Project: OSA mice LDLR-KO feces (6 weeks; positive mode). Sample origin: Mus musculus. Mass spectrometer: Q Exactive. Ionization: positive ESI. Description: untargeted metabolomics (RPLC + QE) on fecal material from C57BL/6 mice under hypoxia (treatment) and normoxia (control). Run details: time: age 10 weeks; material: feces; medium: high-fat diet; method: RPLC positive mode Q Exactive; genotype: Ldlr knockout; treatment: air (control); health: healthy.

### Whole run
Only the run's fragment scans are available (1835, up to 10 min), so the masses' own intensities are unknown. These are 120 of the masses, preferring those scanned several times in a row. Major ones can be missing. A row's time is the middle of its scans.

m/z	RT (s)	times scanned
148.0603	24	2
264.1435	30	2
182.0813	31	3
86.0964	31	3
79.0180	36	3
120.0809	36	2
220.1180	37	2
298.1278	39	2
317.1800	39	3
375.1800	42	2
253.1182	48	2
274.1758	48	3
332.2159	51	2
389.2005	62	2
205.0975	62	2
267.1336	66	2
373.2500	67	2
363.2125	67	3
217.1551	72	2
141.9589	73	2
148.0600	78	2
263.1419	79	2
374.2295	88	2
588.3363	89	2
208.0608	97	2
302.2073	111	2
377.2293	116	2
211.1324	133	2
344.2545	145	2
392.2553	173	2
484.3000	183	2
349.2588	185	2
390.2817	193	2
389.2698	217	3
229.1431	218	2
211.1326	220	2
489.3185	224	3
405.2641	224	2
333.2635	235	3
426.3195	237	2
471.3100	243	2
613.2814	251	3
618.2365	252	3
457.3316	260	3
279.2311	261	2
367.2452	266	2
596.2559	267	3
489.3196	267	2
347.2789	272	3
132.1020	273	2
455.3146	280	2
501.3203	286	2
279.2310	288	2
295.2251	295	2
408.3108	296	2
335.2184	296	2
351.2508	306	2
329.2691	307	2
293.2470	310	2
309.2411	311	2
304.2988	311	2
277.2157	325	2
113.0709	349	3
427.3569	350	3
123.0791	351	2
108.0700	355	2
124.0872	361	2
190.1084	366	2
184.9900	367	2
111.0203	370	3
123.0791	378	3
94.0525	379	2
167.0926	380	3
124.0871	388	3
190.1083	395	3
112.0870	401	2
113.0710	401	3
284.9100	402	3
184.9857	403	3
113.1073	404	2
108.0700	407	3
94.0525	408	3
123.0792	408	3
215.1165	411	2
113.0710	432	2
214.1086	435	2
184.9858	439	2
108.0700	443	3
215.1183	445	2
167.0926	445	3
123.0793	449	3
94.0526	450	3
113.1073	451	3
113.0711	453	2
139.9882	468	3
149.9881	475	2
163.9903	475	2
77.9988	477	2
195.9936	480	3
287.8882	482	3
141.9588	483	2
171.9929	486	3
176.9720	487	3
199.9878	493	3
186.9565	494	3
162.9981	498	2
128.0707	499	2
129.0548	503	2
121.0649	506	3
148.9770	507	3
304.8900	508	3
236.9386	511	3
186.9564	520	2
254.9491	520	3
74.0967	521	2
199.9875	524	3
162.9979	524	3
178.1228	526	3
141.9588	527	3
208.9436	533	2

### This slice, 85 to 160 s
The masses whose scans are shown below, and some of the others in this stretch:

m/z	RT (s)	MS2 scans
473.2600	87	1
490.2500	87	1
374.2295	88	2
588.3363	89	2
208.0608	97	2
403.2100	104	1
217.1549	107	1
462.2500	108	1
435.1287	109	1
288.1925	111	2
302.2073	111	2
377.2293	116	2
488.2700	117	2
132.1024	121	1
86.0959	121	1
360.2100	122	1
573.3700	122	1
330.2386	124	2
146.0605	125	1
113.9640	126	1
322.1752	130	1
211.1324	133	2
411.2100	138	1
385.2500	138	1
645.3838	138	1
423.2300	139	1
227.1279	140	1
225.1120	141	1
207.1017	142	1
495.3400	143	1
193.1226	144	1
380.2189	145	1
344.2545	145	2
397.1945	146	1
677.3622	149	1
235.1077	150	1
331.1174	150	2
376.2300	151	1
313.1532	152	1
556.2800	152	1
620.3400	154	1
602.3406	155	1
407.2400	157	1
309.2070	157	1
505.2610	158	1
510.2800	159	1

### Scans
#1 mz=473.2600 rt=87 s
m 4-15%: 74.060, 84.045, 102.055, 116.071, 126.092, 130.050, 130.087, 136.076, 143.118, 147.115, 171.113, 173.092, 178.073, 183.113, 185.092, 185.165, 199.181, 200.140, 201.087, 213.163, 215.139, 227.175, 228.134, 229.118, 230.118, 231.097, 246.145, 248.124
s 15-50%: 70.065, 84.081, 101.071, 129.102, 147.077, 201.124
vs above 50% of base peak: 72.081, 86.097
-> Tentative composition C21H37N4O8+. Estimated probability 0.69.
Assigned peaks:
  m/z 70.065 C4H8N+
  m/z 72.081 C4H10N+
  m/z 74.060 C3H8NO+
  m/z 84.045 C4H6NO+
  m/z 84.081 C5H10N+
  m/z 86.097 C5H12N+
  m/z 101.071 C4H9N2O+
  m/z 102.055 C4H8NO2+
  m/z 116.071 C5H10NO2+
  m/z 126.092 C7H12NO+
  m/z 129.102 C6H13N2O+
  m/z 130.050 C5H8NO3+
  m/z 130.087 C6H12NO2+
  m/z 136.076 C8H10NO+
  m/z 143.118 C7H15N2O+
  m/z 147.077 C5H11N2O3+
  m/z 171.113 C8H15N2O2+
  m/z 173.092 C7H13N2O3+
  m/z 178.073 C6H12NO5+
  m/z 183.113 C9H15N2O2+
  m/z 185.092 C8H13N2O3+
  m/z 185.165 C10H21N2O+
  m/z 199.181 C11H23N2O+
  m/z 200.140 C9H18N3O2+
  m/z 201.087 C8H13N2O4+
  m/z 201.124 C9H17N2O3+
  m/z 213.163 C16H21+
  m/z 215.139 C10H19N2O3+
  m/z 227.175 C12H23N2O2+
  m/z 228.134 C10H18N3O3+
  m/z 229.118 C10H17N2O4+
  m/z 230.118 C14H16NO2+
  m/z 231.097 C9H15N2O5+
  m/z 246.145 C10H20N3O4+
  m/z 248.124 C9H18N3O5+

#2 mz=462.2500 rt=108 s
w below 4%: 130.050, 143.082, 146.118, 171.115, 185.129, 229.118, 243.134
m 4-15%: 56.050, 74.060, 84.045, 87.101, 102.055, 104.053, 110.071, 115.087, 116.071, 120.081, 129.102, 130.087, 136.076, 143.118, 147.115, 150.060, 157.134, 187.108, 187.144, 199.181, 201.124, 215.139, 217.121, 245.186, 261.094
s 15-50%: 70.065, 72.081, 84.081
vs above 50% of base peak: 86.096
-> Fragments with one fitting formula: 120.081 C8H10N+, 102.055 C4H8NO2+, 86.096 C5H12N+, 84.081 C5H10N+, 84.045 C4H6NO+, 72.081 C4H10N+, 70.065 C4H8N+.

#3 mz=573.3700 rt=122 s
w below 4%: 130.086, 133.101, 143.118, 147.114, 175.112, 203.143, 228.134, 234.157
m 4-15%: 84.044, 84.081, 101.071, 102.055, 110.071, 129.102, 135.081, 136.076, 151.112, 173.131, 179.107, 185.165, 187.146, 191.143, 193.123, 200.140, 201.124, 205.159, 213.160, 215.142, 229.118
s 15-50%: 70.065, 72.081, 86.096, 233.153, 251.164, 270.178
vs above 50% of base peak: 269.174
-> Fragments with one fitting formula: 86.096 C5H12N+, 84.081 C5H10N+, 84.044 C4H6NO+, 72.081 C4H10N+, 70.065 C4H8N+.

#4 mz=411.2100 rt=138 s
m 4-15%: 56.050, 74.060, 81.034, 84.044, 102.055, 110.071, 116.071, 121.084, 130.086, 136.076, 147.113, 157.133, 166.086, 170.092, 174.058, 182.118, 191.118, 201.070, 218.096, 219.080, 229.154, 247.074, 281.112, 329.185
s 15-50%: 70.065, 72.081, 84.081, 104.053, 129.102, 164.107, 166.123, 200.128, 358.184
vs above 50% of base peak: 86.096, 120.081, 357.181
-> C20H31N2O7+; most likely C20H30N2O7 as [M+H]+. No structure assigned. Estimated probability 0.74.
Assigned peaks:
  m/z 56.050 C3H6N+
  m/z 70.065 C4H8N+
  m/z 72.081 C4H10N+
  m/z 74.060 C3H8NO+
  m/z 81.034 C5H5O+
  m/z 84.044 C4H6NO+
  m/z 84.081 C5H10N+
  m/z 86.096 C5H12N+
  m/z 102.055 C4H8NO2+
  m/z 116.071 C5H10NO2+
  m/z 120.081 C8H10N+
  m/z 129.102 C6H13N2O+
  m/z 130.086 C6H12NO2+
  m/z 136.076 C8H10NO+
  m/z 147.113 C6H15N2O2+
  m/z 157.133 C8H17N2O+
  m/z 164.107 C10H14NO+
  m/z 166.086 C9H12NO2+
  m/z 166.123 C10H16NO+
  m/z 182.118 C10H16NO2+
  m/z 191.118 C11H15N2O+
  m/z 200.128 C10H18NO3+
  m/z 201.070 C16H9+
  m/z 218.096 C16H12N+
  m/z 219.080 C16H11O+
  m/z 229.154 C11H21N2O3+ loss of C9H10O4
  m/z 281.112 C13H17N2O5+ loss of C7H14O2
  m/z 329.185 C19H25N2O3+
  m/z 357.181 C20H25N2O4+ loss of 3 H2O

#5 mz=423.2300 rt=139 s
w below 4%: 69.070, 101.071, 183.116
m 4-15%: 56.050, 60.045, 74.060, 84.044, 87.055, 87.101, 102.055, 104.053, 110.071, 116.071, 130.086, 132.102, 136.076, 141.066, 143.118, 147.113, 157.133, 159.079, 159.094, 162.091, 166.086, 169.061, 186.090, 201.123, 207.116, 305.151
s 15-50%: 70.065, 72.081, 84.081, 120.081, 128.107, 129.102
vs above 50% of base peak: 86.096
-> Fragments with one fitting formula: 120.081 C8H10N+, 116.071 C5H10NO2+, 102.055 C4H8NO2+, 86.096 C5H12N+, 84.081 C5H10N+, 84.044 C4H6NO+, 74.060 C3H8NO+, 72.081 C4H10N+, 70.065 C4H8N+, 56.050 C3H6N+. Tentative formulas, best first: C22H35N2O4S+, score 0.13.

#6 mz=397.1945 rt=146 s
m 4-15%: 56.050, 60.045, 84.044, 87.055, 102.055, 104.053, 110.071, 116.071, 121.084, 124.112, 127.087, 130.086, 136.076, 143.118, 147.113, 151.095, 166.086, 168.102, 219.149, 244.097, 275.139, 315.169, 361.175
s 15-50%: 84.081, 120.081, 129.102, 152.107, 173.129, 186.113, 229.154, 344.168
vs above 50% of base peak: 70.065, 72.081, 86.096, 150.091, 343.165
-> C19H29N2O7+; most likely C19H28N2O7 as [M+H]+. No structure assigned. Estimated probability 0.90.
Assigned peaks:
  m/z 56.050 C3H6N+
  m/z 60.045 C2H6NO+
  m/z 70.065 C4H8N+
  m/z 72.081 C4H10N+
  m/z 84.044 C4H6NO+
  m/z 84.081 C5H10N+
  m/z 86.096 C5H12N+
  m/z 87.055 C3H7N2O+
  m/z 102.055 C4H8NO2+
  m/z 116.071 C5H10NO2+
  m/z 120.081 C8H10N+
  m/z 124.112 C8H14N+
  m/z 127.087 C6H11N2O+
  m/z 129.102 C6H13N2O+
  m/z 130.086 C6H12NO2+
  m/z 136.076 C8H10NO+
  m/z 143.118 C7H15N2O+
  m/z 147.113 C6H15N2O2+
  m/z 150.091 C9H12NO+
  m/z 152.107 C9H14NO+
  m/z 166.086 C9H12NO2+
  m/z 168.102 C9H14NO2+
  m/z 173.129 C8H17N2O2+
  m/z 186.113 C9H16NO3+
  m/z 219.149 C13H19N2O+ loss of C6H10O6
  m/z 229.154 C11H21N2O3+ loss of C8H8O4
  m/z 275.139 C15H19N2O3+ loss of C4H10O4
  m/z 315.169 C18H23N2O3+
  m/z 343.165 C19H23N2O4+ loss of 3 H2O
  m/z 361.175 C19H25N2O5+ loss of 2 H2O

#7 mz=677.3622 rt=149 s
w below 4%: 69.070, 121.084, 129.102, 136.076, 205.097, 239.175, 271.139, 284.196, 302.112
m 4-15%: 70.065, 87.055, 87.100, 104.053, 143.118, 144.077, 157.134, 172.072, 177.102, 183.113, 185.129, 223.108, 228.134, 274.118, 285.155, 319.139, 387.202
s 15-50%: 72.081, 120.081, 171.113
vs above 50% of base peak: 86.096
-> Tentative composition C36H49N6O7+. The call may need more than this one scan. Estimated probability 0.78.
Assigned peaks:
  m/z 70.065 C4H8N+
  m/z 72.081 C4H10N+
  m/z 86.096 C5H12N+
  m/z 87.055 C3H7N2O+
  m/z 120.081 C8H10N+
  m/z 143.118 C7H15N2O+
  m/z 144.077 C5H10N3O2+
  m/z 157.134 C8H17N2O+
  m/z 171.113 C8H15N2O2+
  m/z 172.072 C6H10N3O3+
  m/z 177.102 C10H13N2O+
  m/z 183.113 C9H15N2O2+
  m/z 185.129 C9H17N2O2+
  m/z 223.108 C11H15N2O3+
  m/z 228.134 C10H18N3O3+
  m/z 274.118 C14H16N3O3+
  m/z 285.155 C12H21N4O4+
  m/z 319.139 C15H19N4O4+
  m/z 387.202 C20H27N4O4+

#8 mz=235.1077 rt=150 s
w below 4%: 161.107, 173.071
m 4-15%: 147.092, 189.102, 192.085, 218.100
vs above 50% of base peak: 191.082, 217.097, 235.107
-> Tentatively 4-(2-hydroxyethyl)-6,7-dimethyl-1H-quinoxaline-2,3-dione, Cc1cc2[nH]c(=O)c(=O)n(CCO)c2cc1C (C12H14N2O3, [M+H]+). Estimated probability 0.56.
Assigned peaks:
  m/z 147.092 C9H11N2+ loss of C3H4O3
  m/z 161.107 C10H13N2+ loss of C2H2O3
  m/z 189.102 C11H13N2O+ loss of CH2O2
  m/z 191.082 C10H11N2O2+ loss of C2H4O
  m/z 217.097 C12H13N2O2+ loss of H2O
  m/z 235.107 C12H15N2O3+ (precursor)
Candidates for C12H14N2O3 [M+H]+, with the chance of each:
  56% 4-(2-hydroxyethyl)-6,7-dimethyl-1H-quinoxaline-2,3-dione, Cc1cc2[nH]c(=O)c(=O)n(CCO)c2cc1C
  44% something else

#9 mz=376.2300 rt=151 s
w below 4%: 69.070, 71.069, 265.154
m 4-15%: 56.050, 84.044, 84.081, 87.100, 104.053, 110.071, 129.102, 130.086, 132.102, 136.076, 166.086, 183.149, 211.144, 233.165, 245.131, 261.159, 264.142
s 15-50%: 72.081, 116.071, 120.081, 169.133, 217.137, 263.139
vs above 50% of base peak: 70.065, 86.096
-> Tentative composition C18H34NO7+. The call may need more than this one scan. Estimated probability 0.59.
Assigned peaks:
  m/z 166.086 C9H12NO2+

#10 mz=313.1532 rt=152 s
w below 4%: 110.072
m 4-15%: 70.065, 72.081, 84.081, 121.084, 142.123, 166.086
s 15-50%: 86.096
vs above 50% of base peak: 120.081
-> Tentatively Phe-Phe, NC(Cc1ccccc1)C(=O)NC(Cc1ccccc1)C(=O)O or a related isomer (C18H20N2O3, [M+H]+). Estimated probability 0.60. Class: Carboxylic acids and derivatives. A better scan would help confirm this.
Assigned peaks:
  m/z 70.065 C4H8N+
  m/z 72.081 C4H10N+
  m/z 84.081 C5H10N+
  m/z 86.096 C5H12N+
  m/z 120.081 C8H10N+ loss of C10H11NO3
  m/z 142.123 C8H16NO+ loss of C10H5NO2
  m/z 166.086 C9H12NO2+ loss of C9H9NO

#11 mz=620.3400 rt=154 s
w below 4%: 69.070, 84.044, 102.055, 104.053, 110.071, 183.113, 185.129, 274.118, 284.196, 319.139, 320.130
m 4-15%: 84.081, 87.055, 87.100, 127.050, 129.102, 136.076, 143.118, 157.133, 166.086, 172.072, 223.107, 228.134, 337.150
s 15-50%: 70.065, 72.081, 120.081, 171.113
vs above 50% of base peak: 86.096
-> Fragments with one fitting formula: 120.081 C8H10N+, 86.096 C5H12N+, 84.081 C5H10N+, 72.081 C4H10N+, 70.065 C4H8N+.

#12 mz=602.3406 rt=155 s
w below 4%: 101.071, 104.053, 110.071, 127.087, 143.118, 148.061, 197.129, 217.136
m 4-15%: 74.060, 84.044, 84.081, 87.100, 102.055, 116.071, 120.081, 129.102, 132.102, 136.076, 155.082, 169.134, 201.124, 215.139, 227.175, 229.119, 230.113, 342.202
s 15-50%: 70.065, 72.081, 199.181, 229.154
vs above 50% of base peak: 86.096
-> Tentative composition C27H48N5O10+. Estimated probability 0.59.
Assigned peaks:
  m/z 70.065 C4H8N+
  m/z 72.081 C4H10N+
  m/z 74.060 C3H8NO+
  m/z 84.044 C4H6NO+
  m/z 84.081 C5H10N+
  m/z 86.096 C5H12N+
  m/z 102.055 C4H8NO2+
  m/z 116.071 C5H10NO2+
  m/z 120.081 C8H10N+
  m/z 129.102 C6H13N2O+
  m/z 132.102 C6H14NO2+
  m/z 136.076 C8H10NO+
  m/z 155.082 C7H11N2O2+
  m/z 169.134 C9H17N2O+
  m/z 199.181 C11H23N2O+
  m/z 201.124 C9H17N2O3+
  m/z 215.139 C10H19N2O3+
  m/z 227.175 C12H23N2O2+
  m/z 229.119 C10H17N2O4+
  m/z 229.154 C11H21N2O3+
  m/z 230.113 C9H16N3O4+
  m/z 342.202 C16H28N3O5+

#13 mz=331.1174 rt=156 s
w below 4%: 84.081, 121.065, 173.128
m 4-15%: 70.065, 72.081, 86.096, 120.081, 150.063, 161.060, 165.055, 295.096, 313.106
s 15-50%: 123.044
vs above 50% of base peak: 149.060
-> Losses from the precursor: H2O to 313.106. Fragments with one fitting formula: 120.081 C8H10N+, 86.096 C5H12N+, 72.081 C4H10N+. Tentative formulas, best first: C10H25N2O6P2+, score 0.16.

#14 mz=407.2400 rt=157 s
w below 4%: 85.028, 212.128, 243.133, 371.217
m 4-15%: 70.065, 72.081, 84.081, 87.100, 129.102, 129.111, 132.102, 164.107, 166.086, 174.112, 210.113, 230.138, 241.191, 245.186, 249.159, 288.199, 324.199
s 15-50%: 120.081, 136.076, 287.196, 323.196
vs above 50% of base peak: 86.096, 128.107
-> Losses from the precursor: C6H10O5 to 245.186. Fragments with one fitting formula: 120.081 C8H10N+, 86.096 C5H12N+, 72.081 C4H10N+, 70.065 C4H8N+.

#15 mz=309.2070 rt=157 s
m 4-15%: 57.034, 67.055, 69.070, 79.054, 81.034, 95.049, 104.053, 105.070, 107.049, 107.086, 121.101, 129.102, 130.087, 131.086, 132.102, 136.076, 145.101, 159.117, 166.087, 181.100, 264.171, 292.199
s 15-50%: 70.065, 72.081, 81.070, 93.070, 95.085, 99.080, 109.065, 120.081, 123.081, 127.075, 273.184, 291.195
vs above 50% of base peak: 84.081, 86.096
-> Fragments with one fitting formula: 159.117 C12H15+, 145.101 C11H13+, 131.086 C10H11+, 121.101 C9H13+, 120.081 C8H10N+, 107.086 C8H11+, 105.070 C8H9+, 95.085 C7H11+, 93.070 C7H9+, 86.096 C5H12N+, 84.081 C5H10N+, 81.070 C6H9+, 79.054 C6H7+, 72.081 C4H10N+, 70.065 C4H8N+, 69.070 C5H9+, 67.055 C5H7+, 57.034 C3H5O+.

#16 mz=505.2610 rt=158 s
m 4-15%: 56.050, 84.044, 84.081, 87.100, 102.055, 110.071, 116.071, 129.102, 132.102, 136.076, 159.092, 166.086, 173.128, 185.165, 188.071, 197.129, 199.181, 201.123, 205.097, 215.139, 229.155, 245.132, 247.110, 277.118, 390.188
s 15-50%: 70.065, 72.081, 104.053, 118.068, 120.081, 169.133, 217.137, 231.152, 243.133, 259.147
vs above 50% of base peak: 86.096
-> C25H37N4O7+; most likely C25H36N4O7 as [M+H]+. No structure assigned. A better scan would help confirm this. Estimated probability 0.84.
Assigned peaks:
  m/z 56.050 C3H6N+
  m/z 70.065 C4H8N+
  m/z 72.081 C4H10N+
  m/z 84.044 C4H6NO+
  m/z 84.081 C5H10N+
  m/z 86.096 C5H12N+
  m/z 102.055 C4H8NO2+
  m/z 110.071 C5H8N3+
  m/z 116.071 C5H10NO2+
  m/z 120.081 C8H10N+
  m/z 129.102 C6H13N2O+
  m/z 132.102 C6H14NO2+
  m/z 136.076 C8H10NO+
  m/z 159.092 C10H11N2+
  m/z 166.086 C9H12NO2+
  m/z 169.133 C9H17N2O+
  m/z 173.128 C8H17N2O2+
  m/z 185.165 C10H21N2O+
  m/z 188.071 C11H10NO2+
  m/z 197.129 C10H17N2O2+
  m/z 199.181 C11H23N2O+
  m/z 201.123 C9H17N2O3+
  m/z 205.097 C11H13N2O2+
  m/z 215.139 C10H19N2O3+
  m/z 229.155 C11H21N2O3+
  m/z 243.133 C11H19N2O4+
  m/z 245.132 C19H17+
  m/z 259.147 C20H19+
  m/z 277.118 C14H17N2O4+
  m/z 390.188 C21H28NO6+ loss of C4H9N3O

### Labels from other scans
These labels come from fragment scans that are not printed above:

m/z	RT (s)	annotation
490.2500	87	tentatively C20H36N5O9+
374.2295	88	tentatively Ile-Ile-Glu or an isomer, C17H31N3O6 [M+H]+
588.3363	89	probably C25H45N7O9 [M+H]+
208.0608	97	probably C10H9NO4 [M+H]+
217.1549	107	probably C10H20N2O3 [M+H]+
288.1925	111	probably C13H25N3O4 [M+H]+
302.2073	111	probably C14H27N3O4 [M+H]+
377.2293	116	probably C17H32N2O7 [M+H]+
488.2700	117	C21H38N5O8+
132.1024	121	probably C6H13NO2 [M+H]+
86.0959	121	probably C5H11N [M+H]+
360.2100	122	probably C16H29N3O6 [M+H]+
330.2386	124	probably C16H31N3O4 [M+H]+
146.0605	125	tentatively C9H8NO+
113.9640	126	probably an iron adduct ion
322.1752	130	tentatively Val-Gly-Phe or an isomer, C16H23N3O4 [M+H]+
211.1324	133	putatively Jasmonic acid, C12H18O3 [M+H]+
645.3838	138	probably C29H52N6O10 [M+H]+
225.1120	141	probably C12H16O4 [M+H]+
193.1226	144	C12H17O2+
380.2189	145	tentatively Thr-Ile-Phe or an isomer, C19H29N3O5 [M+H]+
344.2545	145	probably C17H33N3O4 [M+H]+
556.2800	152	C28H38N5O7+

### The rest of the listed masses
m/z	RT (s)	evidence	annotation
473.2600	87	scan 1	tentatively C21H37N4O8+
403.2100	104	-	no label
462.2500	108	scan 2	no label
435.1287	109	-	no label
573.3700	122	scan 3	no label
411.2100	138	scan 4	probably C20H30N2O7 [M+H]+
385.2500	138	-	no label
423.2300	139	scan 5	no label
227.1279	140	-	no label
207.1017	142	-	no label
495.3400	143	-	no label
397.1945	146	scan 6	probably C19H28N2O7 [M+H]+
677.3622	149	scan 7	tentatively C36H49N6O7+
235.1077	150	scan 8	tentatively 4-(2-hydroxyethyl)-6,7-dimethyl-1H-quinoxaline-2,3-dione, C12H14N2O3 [M+H]+
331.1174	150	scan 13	no label
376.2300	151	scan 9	tentatively C18H34NO7+
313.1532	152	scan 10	tentatively Phe-Phe or an isomer, C18H20N2O3 [M+H]+
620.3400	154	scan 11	no label
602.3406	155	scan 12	tentatively C27H48N5O10+
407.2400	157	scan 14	no label
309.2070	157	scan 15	no label
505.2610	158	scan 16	probably C25H36N4O7 [M+H]+
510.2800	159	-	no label